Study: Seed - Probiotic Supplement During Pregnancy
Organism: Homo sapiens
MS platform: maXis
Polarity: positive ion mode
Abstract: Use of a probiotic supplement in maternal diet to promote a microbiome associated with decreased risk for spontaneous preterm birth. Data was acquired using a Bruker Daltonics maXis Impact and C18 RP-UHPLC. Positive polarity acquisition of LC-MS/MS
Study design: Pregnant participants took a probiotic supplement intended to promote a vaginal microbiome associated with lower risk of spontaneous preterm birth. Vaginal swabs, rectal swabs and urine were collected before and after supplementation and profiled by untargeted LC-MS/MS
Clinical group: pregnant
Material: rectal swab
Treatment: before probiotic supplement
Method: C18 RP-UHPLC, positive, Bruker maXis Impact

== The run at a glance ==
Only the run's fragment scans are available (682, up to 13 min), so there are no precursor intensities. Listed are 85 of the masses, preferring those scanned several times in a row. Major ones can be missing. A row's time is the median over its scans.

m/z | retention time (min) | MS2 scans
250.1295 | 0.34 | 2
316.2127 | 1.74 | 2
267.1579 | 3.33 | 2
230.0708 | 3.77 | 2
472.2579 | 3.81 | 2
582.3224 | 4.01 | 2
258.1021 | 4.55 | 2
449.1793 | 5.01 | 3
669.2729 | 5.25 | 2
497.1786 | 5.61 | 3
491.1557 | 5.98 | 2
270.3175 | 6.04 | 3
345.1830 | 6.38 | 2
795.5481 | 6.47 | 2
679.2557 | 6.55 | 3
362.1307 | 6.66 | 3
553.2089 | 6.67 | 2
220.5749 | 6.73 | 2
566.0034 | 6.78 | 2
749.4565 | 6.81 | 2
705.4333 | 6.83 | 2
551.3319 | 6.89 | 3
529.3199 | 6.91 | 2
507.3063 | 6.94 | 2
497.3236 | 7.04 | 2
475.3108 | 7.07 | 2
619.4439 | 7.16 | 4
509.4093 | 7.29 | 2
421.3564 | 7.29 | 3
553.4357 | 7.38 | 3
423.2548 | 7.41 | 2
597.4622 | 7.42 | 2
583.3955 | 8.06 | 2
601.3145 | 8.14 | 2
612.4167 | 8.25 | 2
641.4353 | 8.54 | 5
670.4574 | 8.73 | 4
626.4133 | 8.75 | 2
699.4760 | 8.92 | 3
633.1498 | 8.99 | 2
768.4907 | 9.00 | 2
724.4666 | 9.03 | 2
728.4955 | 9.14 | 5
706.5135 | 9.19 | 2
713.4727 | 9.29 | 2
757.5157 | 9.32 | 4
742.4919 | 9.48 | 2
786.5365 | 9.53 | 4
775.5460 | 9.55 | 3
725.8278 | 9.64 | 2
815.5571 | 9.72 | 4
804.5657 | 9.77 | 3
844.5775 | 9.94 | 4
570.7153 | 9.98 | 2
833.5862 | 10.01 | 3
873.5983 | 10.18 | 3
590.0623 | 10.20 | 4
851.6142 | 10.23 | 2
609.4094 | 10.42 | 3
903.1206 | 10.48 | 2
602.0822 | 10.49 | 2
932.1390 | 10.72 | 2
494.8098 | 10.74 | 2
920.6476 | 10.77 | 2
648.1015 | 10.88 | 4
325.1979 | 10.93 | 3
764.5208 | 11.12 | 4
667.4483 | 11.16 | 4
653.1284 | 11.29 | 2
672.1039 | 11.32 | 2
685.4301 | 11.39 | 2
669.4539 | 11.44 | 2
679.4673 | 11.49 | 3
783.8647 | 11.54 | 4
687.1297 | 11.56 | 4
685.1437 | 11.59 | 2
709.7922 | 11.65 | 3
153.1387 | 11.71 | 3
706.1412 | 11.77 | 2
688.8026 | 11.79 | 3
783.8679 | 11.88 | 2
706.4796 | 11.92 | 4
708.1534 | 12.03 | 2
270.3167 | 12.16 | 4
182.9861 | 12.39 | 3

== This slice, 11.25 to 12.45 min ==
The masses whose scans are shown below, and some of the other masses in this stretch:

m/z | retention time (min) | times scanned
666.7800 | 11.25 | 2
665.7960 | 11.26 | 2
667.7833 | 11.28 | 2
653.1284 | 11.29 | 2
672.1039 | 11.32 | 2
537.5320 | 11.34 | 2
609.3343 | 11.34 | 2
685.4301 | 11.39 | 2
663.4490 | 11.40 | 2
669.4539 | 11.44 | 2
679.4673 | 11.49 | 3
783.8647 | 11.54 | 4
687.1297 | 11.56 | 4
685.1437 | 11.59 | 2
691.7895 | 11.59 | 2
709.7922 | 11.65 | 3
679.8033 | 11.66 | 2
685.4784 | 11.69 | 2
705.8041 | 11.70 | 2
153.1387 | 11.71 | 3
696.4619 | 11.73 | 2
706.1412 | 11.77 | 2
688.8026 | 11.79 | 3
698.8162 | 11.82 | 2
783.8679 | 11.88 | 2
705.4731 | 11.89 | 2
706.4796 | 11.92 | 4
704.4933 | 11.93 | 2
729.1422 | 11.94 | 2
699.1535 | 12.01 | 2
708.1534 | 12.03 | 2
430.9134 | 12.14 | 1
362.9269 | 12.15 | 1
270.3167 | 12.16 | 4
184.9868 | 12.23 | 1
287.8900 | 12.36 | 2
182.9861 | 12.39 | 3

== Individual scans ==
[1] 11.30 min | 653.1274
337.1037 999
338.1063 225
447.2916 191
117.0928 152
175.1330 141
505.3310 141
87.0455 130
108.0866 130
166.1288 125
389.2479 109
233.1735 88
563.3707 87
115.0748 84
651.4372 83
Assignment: Low-mass fragments fit 117.0928 C6H13O2+, 87.0455 C4H7O2+.

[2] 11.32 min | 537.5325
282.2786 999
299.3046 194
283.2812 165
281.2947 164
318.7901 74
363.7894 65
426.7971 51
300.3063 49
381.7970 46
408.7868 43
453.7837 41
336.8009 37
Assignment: Tentatively N-[2-(hexadecanoylamino)ethyl]hexadecanamide, CCCCCCCCCCCCCCCC(=O)NCCNC(=O)CCCCCCCCCCCCCCC or a related isomer (C34H68N2O2, [M+H]+). Class: Fatty Acyls. A better scan would help confirm this.
Peak assignments: 281.2947 C18H37N2+; 282.2786 C18H36NO+; 299.3046 C18H39N2O+

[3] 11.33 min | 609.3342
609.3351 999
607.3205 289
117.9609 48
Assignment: Tentative composition C34H50NaO8+. A better scan would help confirm this.

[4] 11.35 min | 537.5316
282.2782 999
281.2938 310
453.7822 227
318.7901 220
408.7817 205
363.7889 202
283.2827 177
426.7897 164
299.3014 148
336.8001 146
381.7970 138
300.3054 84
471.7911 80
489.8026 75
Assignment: Tentatively N-[2-(hexadecanoylamino)ethyl]hexadecanamide, CCCCCCCCCCCCCCCC(=O)NCCNC(=O)CCCCCCCCCCCCCCC or a related isomer (C34H68N2O2, [M+H]+). Some main peaks are unassigned, so the spectrum may be mixed.

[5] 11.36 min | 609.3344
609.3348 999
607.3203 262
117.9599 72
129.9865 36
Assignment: Tentative composition C34H50NaO8+. A better scan would help confirm this.

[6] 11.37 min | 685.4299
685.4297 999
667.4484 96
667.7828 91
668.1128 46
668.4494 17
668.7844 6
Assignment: Composition C42H63NaO4P+; not identified further. Another ion of the same compound would help confirm this.

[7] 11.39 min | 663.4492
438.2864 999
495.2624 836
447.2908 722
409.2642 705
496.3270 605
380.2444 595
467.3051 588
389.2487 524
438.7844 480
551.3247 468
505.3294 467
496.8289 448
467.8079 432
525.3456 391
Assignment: Tentative composition C42H64O4P+. A better scan would help confirm this.
Candidates for C42H63O4P [M+H]+, with the chance of each: Tris(2,4-di-tert-butylphenyl)phosphate, CC(C)(C)c1ccc(OP(=O)(Oc2ccc(C(C)(C)C)cc2C(C)(C)C)Oc2ccc(C(C)(C)C)cc2C(C)(C)C)c(C(C)(C)C)c1 (30%); tris(2,6-ditert-butylphenyl) phosphate, CC(C)(C)c1cccc(C(C)(C)C)c1OP(=O)(Oc1c(C(C)(C)C)cccc1C(C)(C)C)Oc1c(C(C)(C)C)cccc1C(C)(C)C (4%); not listed (66%)
Peak assignments: 495.2624 C30H40O4P+; 525.3456 C33H50O3P+; 551.3247 C34H48O4P+

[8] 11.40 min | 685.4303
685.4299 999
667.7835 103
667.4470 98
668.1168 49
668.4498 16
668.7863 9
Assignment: Tentative composition C42H63NaO4P+. Another ion of the same compound would help confirm this.

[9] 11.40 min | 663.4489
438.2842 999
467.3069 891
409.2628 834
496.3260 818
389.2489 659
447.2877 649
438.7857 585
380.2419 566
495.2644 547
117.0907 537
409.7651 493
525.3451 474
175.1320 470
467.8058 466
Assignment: Tentative composition C42H64O4P+. A better scan would help confirm this.

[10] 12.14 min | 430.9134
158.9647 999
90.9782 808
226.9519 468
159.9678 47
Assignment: Likely salt cluster ion.

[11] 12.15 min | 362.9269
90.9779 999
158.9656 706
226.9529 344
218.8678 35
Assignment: Likely salt cluster ion.

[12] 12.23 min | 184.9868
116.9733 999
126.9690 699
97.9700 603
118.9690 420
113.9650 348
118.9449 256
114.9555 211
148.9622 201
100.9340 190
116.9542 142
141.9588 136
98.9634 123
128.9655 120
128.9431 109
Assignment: Likely inorganic or metal-containing ion.

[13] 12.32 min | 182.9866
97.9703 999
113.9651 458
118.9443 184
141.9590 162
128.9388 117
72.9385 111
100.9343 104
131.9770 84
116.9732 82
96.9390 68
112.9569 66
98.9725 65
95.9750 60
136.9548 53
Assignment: Likely inorganic or metal-containing ion.

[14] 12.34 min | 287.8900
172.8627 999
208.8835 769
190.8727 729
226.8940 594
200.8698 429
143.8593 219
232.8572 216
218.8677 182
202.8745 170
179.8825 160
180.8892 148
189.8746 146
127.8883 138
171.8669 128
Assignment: Likely inorganic or metal-containing ion.

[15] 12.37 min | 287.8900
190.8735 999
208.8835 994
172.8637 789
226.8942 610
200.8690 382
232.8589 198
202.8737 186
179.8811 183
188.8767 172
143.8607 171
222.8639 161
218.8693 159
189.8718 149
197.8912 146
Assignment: Likely inorganic or metal-containing ion.

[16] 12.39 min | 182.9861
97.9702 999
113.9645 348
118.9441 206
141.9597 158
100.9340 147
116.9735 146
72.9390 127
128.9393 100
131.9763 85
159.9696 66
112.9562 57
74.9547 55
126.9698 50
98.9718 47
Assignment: Likely inorganic or metal-containing ion.

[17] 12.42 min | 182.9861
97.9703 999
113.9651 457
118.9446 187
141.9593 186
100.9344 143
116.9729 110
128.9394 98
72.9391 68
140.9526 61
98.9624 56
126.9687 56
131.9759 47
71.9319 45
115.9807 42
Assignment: Likely inorganic or metal-containing ion.

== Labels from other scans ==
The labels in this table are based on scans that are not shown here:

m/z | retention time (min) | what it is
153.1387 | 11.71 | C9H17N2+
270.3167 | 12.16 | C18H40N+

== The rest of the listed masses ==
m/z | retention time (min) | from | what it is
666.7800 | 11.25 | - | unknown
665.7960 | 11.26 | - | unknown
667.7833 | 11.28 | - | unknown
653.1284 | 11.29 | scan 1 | unknown
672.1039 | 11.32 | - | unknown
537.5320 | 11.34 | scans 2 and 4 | tentatively N-[2-(hexadecanoylamino)ethyl]hexadecanamide or an isomer, C34H68N2O2 [M+H]+, usually a lab contaminant
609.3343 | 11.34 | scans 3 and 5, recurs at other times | tentatively C34H50NaO8+ (perhaps background, or a peak's tail)
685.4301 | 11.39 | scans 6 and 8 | probably C42H63NaO4P+
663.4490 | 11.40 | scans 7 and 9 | tentatively C42H64O4P+
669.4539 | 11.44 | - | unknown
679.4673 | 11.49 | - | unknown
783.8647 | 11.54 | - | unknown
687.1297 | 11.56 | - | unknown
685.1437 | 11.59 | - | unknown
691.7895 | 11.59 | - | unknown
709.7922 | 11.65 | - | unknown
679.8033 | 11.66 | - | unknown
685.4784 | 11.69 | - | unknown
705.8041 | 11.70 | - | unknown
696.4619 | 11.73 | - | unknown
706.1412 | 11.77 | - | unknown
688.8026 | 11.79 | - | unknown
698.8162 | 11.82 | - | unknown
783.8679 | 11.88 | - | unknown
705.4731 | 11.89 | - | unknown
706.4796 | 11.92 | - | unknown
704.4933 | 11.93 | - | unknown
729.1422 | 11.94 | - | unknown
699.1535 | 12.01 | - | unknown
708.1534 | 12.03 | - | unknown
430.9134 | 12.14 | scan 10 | probably a salt cluster ion
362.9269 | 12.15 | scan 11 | probably a salt cluster ion
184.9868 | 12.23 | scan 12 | probably an inorganic or metal-containing ion
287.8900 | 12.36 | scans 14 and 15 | probably an inorganic or metal-containing ion
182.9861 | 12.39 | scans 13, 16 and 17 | probably an inorganic or metal-containing ion